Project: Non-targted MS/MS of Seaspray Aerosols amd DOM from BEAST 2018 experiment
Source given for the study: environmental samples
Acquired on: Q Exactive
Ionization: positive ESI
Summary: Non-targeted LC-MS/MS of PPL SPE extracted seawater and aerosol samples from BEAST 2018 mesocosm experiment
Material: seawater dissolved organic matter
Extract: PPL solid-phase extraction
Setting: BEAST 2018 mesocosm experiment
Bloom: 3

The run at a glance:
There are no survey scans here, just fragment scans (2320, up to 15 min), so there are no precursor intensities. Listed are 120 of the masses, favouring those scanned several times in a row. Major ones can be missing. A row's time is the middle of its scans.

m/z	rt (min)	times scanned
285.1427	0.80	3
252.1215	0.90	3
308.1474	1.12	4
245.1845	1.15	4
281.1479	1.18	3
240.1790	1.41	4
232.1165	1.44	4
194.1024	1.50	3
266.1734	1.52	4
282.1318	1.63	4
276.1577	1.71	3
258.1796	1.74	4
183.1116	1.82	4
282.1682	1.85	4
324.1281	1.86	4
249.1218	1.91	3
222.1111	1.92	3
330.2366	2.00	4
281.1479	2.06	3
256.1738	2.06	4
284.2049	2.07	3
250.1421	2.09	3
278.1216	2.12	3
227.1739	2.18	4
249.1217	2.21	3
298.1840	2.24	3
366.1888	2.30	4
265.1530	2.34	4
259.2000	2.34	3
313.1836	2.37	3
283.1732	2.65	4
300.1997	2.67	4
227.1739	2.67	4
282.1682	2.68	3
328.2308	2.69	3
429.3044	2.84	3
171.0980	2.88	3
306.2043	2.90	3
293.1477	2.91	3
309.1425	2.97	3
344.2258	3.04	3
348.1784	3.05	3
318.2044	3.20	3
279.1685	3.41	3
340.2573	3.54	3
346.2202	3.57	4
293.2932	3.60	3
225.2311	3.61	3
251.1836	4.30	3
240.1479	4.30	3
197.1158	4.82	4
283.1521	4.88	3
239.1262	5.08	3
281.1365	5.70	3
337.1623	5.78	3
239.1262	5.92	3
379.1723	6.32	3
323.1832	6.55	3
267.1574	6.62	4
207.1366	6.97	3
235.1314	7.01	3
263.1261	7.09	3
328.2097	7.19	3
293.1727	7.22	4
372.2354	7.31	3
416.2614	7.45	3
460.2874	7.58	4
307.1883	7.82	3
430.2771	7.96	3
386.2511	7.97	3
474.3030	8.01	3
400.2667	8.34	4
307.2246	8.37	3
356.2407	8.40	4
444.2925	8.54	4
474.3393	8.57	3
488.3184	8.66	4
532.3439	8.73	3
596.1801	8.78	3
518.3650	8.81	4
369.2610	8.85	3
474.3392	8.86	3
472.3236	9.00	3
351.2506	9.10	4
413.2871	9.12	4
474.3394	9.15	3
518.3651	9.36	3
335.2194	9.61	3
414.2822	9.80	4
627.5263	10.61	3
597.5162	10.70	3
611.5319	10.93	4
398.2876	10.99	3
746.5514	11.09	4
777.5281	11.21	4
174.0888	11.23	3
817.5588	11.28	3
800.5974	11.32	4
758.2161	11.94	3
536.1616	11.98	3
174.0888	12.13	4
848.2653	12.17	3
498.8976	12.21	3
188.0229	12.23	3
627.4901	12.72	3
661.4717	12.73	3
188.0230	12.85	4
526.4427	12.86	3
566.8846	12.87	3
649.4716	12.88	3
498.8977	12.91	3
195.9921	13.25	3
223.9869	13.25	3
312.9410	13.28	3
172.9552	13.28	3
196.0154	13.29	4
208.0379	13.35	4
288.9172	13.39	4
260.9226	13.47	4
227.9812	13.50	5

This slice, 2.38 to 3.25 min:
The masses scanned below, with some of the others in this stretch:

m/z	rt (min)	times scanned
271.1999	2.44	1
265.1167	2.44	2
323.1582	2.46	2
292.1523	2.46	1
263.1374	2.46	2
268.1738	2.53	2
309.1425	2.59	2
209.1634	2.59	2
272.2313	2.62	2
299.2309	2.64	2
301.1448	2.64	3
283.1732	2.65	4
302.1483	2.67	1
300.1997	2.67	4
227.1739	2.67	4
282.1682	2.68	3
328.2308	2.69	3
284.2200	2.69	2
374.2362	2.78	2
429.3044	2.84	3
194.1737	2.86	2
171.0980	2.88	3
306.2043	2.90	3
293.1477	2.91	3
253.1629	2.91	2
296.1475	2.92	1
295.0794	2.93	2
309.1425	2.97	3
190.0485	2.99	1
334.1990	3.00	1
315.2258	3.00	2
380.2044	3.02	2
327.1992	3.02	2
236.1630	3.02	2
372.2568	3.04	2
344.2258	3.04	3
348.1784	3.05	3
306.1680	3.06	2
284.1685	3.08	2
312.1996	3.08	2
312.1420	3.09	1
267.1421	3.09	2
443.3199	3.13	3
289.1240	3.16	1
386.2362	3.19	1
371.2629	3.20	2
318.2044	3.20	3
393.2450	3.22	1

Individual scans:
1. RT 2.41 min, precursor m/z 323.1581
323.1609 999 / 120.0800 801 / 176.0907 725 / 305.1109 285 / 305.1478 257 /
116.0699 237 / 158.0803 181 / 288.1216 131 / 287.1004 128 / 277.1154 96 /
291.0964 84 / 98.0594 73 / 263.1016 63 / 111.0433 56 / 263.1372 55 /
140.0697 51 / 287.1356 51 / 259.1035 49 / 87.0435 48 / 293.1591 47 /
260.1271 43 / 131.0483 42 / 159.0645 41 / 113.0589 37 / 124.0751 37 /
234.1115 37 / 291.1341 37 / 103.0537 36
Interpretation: Mass differences fit H2O to 305.1478, H2O + NH3 to 288.1216, C8H13NO5 to 120.0800. Small ions: 159.0645 C7H11O4+, 158.0803 C7H12NO3+, 140.0697 C7H10NO2+, 120.0800 C8H10N+, 116.0699 C5H10NO2+, 111.0433 C6H7O2+, 98.0594 C5H8NO+, 87.0435 C4H7O2+. No confident formula. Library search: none.

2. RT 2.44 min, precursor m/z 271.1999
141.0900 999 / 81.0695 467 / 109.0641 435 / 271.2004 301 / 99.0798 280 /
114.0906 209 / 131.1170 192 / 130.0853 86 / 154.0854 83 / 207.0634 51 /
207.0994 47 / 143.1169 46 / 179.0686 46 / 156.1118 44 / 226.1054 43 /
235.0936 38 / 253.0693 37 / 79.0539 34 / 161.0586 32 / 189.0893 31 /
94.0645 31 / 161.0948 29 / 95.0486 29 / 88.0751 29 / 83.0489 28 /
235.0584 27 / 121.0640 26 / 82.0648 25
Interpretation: Ion C14H27N2O3+, likely [M+H]+ of C14H26N2O3; structure open. (p = 0.86).
Peaks:
271.2004 = C14H27N2O3+ (precursor)
154.0854 = C8H12NO2+
143.1169 = C7H15N2O+
141.0900 = C8H13O2+
131.1170 = C6H15N2O+
130.0853 = C6H12NO2+
114.0906 = C6H12NO+
109.0641 = C7H9O+
99.0798 = C6H11O+
81.0695 = C6H9+

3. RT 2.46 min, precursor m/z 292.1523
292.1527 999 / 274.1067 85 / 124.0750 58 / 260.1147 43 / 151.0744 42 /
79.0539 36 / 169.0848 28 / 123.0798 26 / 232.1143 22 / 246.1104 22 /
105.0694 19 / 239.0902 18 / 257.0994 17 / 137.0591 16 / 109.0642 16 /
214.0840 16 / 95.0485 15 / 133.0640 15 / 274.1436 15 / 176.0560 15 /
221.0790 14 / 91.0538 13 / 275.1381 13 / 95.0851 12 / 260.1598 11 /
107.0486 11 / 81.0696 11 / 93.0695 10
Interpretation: Ion formula probably C16H22NO4+. (p = 0.81).
Peaks:
292.1527 = C16H22NO4+ (precursor)
246.1104 = C14H16NO3+
221.0790 = C12H13O4+
214.0840 = C13H12NO2+
169.0848 = C9H13O3+
151.0744 = C9H11O2+
137.0591 = C8H9O2+
133.0640 = C9H9O+
124.0750 = C7H10NO+
123.0798 = C8H11O+
109.0642 = C7H9O+
107.0486 = C7H7O+
105.0694 = C8H9+
95.0851 = C7H11+
95.0485 = C6H7O+
93.0695 = C7H9+
91.0538 = C7H7+
81.0696 = C6H9+
79.0539 = C6H7+

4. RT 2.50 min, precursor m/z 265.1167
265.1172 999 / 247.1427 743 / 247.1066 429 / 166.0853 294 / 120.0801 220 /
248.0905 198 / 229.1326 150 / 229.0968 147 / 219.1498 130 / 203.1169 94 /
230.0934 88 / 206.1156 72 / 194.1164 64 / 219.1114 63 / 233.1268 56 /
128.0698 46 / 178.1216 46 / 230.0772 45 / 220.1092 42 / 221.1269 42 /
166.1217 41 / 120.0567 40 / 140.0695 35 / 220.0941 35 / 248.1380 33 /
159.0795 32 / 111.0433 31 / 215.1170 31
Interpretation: The ion is C13H17N2O4+. A better scan would help confirm this.

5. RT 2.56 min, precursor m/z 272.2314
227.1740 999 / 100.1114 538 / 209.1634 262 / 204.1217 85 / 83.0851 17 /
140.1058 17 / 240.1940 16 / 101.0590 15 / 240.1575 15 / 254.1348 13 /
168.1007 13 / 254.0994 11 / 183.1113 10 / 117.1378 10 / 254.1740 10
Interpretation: Mass differences fit C2H7N to 227.1740. Candidate ion formulas, none certain: C14H30N3O2+ 0.79. If right, neutral C14H29N3O2, [M+H]+. If C14H30N3O2+: peaks explained: 227.1740 C12H23N2O2+, 209.1634 C12H21N2O+, 100.1114 C6H14N+. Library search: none.

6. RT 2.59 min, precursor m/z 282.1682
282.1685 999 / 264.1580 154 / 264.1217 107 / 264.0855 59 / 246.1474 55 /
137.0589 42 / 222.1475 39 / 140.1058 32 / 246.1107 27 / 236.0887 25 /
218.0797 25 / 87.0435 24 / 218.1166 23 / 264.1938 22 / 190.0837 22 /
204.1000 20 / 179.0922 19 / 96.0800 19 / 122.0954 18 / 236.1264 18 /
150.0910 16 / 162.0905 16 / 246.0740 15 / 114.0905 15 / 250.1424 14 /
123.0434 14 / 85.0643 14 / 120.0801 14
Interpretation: Ion C15H24NO4+, likely [M+H]+ of C15H23NO4; structure open. (p = 0.86).
Peaks:
282.1685 = C15H24NO4+ (precursor)
264.1580 = C15H22NO3+
250.1424 = C14H20NO3+
246.1474 = C15H20NO2+
236.1264 = C13H18NO3+
222.1475 = C13H20NO2+
218.1166 = C13H16NO2+
204.1000 = C12H14NO2+
179.0922 = C10H13NO2+•
162.0905 = C10H12NO+
150.0910 = C9H12NO+
140.1058 = C8H14NO+
137.0589 = C8H9O2+
123.0434 = C7H7O2+
122.0954 = C8H12N+
120.0801 = C8H10N+
114.0905 = C6H12NO+
96.0800 = C6H10N+
87.0435 = C4H7O2+
85.0643 = C5H9O+

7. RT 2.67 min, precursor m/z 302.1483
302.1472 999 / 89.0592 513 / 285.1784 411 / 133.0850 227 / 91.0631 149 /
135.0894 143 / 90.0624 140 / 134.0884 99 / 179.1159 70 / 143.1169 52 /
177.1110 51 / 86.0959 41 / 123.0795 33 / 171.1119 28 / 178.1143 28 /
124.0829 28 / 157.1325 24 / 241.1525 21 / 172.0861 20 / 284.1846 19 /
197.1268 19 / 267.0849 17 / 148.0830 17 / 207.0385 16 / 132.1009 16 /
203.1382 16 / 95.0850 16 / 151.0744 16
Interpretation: Small ions: 171.1119 C8H15N2O2+, 143.1169 C7H15N2O+, 133.0850 C6H13O3+, 123.0795 C8H11O+, 89.0592 C4H9O2+, 86.0959 C5H12N+. No confident formula. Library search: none.

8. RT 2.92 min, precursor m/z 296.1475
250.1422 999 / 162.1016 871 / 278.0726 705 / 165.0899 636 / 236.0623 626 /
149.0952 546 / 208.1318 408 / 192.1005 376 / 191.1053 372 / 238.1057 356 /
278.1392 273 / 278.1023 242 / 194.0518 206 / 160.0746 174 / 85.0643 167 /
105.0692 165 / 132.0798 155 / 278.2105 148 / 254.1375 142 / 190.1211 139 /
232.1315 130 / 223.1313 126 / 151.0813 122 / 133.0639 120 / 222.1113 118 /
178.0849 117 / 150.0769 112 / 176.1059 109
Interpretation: Mass differences fit C2H2O to 254.1375, CH2O2 to 250.1422, CH2O2 + H2O to 232.1315. Small ions: 165.0899 C10H13O2+, 162.1016 C9H12N3+, 149.0952 C10H13O+, 132.0798 C9H10N+, 105.0692 C8H9+, 85.0643 C5H9O+. No confident formula. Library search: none.

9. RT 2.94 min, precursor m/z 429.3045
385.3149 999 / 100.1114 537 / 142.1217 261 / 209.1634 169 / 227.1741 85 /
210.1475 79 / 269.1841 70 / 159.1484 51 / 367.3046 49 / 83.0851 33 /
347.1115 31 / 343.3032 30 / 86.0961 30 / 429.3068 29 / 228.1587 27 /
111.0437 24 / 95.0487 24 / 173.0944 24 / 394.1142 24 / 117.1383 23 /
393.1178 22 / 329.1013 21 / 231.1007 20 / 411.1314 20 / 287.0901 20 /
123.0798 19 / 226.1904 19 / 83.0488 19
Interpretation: Ion C21H41N4O5+, likely [M+H]+ of C21H40N4O5; structure open. (p = 0.94). Class: Fatty Acyls.
Peaks:
429.3068 = C21H41N4O5+ (precursor)
385.3149 = C20H41N4O3+
367.3046 = C20H39N4O2+
269.1841 = C14H25N2O3+
227.1741 = C12H23N2O2+
210.1475 = C12H20NO2+
209.1634 = C12H21N2O+
159.1484 = C8H19N2O+
142.1217 = C8H16NO+
100.1114 = C6H14N+

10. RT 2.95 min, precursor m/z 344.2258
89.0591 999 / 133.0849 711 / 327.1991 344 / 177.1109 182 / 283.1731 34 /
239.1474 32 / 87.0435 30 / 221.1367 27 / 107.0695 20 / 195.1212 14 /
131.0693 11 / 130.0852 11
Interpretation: heptaethylene glycol, OCCOCCOCCOCCOCCOCCOCCO; C14H30O8, [M+NH4]+. No standard was run. (p = 0.96).
Chance of each structure for C14H30O8 [M+NH4]+:
heptaethylene glycol, OCCOCCOCCOCCOCCOCCOCCO, p=0.96
not listed, p=0.04
Peaks:
327.1991 = C14H31O8+
177.1109 = C8H17O4+ (*CCOCCOCCOCCO)
133.0849 = C6H13O3+ (*CCOCCOCCO)
89.0591 = C4H9O2+ (*CCOCCO)

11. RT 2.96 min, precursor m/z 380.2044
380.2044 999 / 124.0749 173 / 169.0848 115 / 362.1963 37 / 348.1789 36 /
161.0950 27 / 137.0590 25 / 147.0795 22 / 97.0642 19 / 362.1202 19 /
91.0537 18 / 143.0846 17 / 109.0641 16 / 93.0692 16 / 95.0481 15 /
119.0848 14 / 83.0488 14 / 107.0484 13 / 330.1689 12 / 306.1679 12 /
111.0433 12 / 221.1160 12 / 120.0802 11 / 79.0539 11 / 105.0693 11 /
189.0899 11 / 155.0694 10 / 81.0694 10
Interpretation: The ion is C20H30NO6+. (p = 0.91).
Peaks:
380.2044 = C20H30NO6+ (precursor)
348.1789 = C19H26NO5+
306.1679 = C17H24NO4+
221.1160 = C13H17O3+
189.0899 = C12H13O2+
169.0848 = C9H13O3+
161.0950 = C11H13O+
155.0694 = C8H11O3+
147.0795 = C10H11O+
143.0846 = C11H11+
137.0590 = C8H9O2+
124.0749 = C7H10NO+
120.0802 = C8H10N+
119.0848 = C9H11+
111.0433 = C6H7O2+
109.0641 = C7H9O+
107.0484 = C7H7O+
105.0693 = C8H9+
97.0642 = C6H9O+
95.0481 = C6H7O+
93.0692 = C7H9+
91.0537 = C7H7+
83.0488 = C5H7O+
81.0694 = C6H9+
79.0539 = C6H7+

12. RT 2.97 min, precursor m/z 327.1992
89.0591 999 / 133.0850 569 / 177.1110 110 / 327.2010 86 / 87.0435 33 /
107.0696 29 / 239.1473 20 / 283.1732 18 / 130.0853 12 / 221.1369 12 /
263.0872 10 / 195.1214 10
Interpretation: Comes out with scan 10, and together they fit one molecule, C14H30O8, as [M+NH4]+ there and [M+H]+ here. So this ion is probably C14H31O8+.
Peaks:
327.2010 = C14H31O8+ (precursor)
177.1110 = C8H17O4+
133.0850 = C6H13O3+
89.0591 = C4H9O2+

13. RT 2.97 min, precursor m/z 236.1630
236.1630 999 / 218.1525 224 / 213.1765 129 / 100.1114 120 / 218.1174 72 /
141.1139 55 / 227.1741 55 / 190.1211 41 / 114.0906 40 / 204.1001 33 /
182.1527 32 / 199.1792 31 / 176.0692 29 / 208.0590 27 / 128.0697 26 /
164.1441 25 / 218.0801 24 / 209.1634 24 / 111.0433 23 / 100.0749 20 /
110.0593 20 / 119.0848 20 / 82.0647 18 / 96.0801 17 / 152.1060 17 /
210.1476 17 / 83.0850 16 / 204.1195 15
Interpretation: The ion is C14H22NO2+. (p = 0.99).
Peaks:
236.1630 = C14H22NO2+ (precursor)
218.1525 = C14H20NO+
210.1476 = C12H20NO2+
190.1211 = C12H16NO+
182.1527 = C11H20NO+
152.1060 = C9H14NO+
128.0697 = C6H10NO2+
119.0848 = C9H11+
114.0906 = C6H12NO+
111.0433 = C6H7O2+
110.0593 = C6H8NO+
100.1114 = C6H14N+
100.0749 = C5H10NO+
96.0801 = C6H10N+
83.0850 = C6H11+
82.0647 = C5H8N+

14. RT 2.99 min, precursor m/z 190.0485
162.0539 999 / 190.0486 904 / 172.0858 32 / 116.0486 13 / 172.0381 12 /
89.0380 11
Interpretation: Tentatively Kynurenic acid, O=C(O)c1cc(=O)c2ccccc2[nH]1 (C10H7NO3, [M+H]+). (p = 0.65).
Chance of each structure for C10H7NO3 [M+H]+:
Kynurenic acid, O=C(O)c1cc(=O)c2ccccc2[nH]1, p=0.65
8-hydroxy-2-quinolinecarboxylic acid, O=C(O)c1ccc2cccc(O)c2n1, p=0.05
not listed, p=0.30
Peaks:
190.0486 = C10H8NO3+ (precursor)
162.0539 = C9H8NO2+

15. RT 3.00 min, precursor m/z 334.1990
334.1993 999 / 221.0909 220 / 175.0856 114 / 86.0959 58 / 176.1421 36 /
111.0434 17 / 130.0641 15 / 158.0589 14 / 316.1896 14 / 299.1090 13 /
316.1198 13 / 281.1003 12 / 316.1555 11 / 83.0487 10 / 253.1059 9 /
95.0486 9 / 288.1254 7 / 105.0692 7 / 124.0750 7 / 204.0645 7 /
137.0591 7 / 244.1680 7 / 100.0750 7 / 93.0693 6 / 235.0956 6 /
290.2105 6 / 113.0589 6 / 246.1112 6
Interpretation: Small ions: 130.0641 C9H8N+, 111.0434 C6H7O2+, 86.0959 C5H12N+. No confident formula. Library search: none.

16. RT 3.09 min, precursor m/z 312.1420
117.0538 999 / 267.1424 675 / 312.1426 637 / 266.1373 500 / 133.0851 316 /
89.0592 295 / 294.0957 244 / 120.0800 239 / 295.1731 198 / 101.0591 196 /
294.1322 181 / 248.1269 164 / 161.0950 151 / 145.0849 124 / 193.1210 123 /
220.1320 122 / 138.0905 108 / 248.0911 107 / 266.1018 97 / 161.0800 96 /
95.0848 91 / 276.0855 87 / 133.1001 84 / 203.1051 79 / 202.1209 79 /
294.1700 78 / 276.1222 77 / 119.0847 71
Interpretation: Ion C15H22NO6+, likely [M+H]+ of C15H21NO6; structure open. (p = 0.88).
Chance of each structure for C15H21NO6 [M+H]+:
Domoic acid, CC(=CC=CC(C)C(=O)O)C1CNC(C(=O)O)C1CC(=O)O, p=0.13
not listed, p=0.87
Peaks:
312.1426 = C15H22NO6+ (precursor)
294.1322 = C15H20NO5+
276.1222 = C15H18NO4+
266.1373 = C14H20NO4+
248.1269 = C14H18NO3+
248.0911 = C13H14NO4+
220.1320 = C13H18NO2+
203.1051 = C13H15O2+
202.1209 = C13H16NO+
193.1210 = C12H17O2+
161.0950 = C11H13O+
161.0800 = C7H13O4+
145.0849 = C7H13O3+
138.0905 = C8H12NO+
133.1001 = C10H13+
133.0851 = C6H13O3+
120.0800 = C8H10N+
119.0847 = C9H11+
117.0538 = C5H9O3+
101.0591 = C5H9O2+
95.0848 = C7H11+
89.0592 = C4H9O2+

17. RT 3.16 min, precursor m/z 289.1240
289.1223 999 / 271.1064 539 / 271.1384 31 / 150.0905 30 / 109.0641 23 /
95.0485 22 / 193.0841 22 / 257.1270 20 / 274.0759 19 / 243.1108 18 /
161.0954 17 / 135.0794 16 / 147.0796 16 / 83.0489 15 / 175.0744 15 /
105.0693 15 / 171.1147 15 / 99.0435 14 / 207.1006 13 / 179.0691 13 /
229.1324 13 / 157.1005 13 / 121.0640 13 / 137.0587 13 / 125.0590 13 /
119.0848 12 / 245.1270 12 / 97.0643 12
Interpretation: The ion is C11H22NaO7+. This ion alone may not settle the call.

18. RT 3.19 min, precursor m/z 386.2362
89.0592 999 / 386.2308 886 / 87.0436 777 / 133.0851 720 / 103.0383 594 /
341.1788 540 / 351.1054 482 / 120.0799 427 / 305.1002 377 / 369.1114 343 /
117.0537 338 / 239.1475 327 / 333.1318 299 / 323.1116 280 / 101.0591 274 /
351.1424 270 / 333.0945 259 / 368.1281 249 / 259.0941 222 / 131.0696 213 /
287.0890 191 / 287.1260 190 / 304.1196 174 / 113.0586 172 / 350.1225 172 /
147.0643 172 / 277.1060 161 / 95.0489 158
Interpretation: Mass differences fit C2H7N to 341.1788. Small ions: 147.0643 C6H11O4+, 133.0851 C6H13O3+, 131.0696 C6H11O3+, 120.0799 C8H10N+, 117.0537 C5H9O3+, 113.0586 C6H9O2+, 103.0383 C4H7O3+, 101.0591 C5H9O2+, 95.0489 C6H7O+, 89.0592 C4H9O2+, 87.0436 C4H7O2+. Candidate ion formulas, none certain: C16H36NO9+ 0.11. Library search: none.

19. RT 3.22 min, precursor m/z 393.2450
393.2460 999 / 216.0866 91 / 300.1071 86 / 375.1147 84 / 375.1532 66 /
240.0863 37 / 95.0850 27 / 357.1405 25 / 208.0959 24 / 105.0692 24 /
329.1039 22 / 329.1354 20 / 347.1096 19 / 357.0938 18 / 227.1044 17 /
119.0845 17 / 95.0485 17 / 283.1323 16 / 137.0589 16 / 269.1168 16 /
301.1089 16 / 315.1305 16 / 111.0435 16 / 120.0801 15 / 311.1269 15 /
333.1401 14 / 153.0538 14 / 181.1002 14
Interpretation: The ion is C18H34N4NaO4+. This ion alone may not settle the call.

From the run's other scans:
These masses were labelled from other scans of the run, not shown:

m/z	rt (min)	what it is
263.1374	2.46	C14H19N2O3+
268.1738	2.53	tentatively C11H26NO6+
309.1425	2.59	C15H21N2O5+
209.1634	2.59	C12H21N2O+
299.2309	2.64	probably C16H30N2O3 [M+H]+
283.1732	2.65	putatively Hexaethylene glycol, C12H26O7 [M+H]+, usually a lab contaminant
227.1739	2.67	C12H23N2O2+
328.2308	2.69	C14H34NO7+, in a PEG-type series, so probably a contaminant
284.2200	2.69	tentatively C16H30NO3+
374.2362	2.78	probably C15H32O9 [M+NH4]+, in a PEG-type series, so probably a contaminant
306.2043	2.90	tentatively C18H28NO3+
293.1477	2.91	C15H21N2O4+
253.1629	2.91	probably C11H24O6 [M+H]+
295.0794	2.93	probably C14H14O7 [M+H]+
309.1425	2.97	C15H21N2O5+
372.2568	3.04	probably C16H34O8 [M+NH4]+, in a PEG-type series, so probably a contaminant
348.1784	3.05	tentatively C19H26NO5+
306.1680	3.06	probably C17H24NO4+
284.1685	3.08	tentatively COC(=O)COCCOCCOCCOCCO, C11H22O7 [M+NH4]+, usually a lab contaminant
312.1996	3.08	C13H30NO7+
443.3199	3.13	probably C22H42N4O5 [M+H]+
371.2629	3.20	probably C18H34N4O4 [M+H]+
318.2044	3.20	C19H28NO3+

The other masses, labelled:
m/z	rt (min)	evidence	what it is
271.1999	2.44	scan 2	probably C14H26N2O3 [M+H]+
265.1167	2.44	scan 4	probably C13H17N2O4+
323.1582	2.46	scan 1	unassigned
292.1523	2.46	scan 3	tentatively C16H22NO4+
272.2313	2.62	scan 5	unassigned
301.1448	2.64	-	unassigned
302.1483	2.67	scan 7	unassigned
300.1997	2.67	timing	probably [M+NH4]+ of the molecule that gives 283.1732 (putatively Hexaethylene glycol), usually a lab contaminant
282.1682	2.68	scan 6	probably C15H23NO4 [M+H]+
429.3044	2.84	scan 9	probably C21H40N4O5 [M+H]+
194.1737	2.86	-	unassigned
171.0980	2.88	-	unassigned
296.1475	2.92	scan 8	unassigned
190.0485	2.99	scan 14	tentatively Kynurenic acid, C10H7NO3 [M+H]+
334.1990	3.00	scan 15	unassigned
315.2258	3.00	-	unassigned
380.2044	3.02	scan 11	C20H30NO6+
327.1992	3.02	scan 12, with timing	probably [M+H]+ of the molecule that gives 344.2258 (heptaethylene glycol), usually a lab contaminant
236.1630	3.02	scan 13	C14H22NO2+
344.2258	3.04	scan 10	heptaethylene glycol, C14H30O8 [M+NH4]+, usually a lab contaminant
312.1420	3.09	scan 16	probably C15H21NO6 [M+H]+
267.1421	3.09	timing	probably [M+H]+ of the molecule that gives 284.1685 (tentatively COC(=O)COCCOCCOCCOCCO), usually a lab contaminant
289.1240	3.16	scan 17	probably C11H22NaO7+
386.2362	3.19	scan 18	unassigned
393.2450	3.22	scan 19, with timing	probably [M+Na]+ of the molecule that gives 371.2629 (C18H34N4O4)

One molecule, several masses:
- At 2.65 min, 2 masses probably come from one molecule, putatively Hexaethylene glycol (C12H26O7), usually a lab contaminant: 283.1732 [M+H]+ and 300.1997 [M+NH4]+.
- At 3.04 min, 2 masses probably come from one molecule, heptaethylene glycol (C14H30O8), usually a lab contaminant: 344.2258 [M+NH4]+ and 327.1992 [M+H]+.
- At 3.08 min, 2 masses probably come from one molecule, tentatively COC(=O)COCCOCCOCCOCCO (C11H22O7), usually a lab contaminant: 284.1685 [M+NH4]+ and 267.1421 [M+H]+.
- At 3.20 min, 2 masses probably come from one molecule, C18H34N4O4: 371.2629 [M+H]+ and 393.2450 [M+Na]+.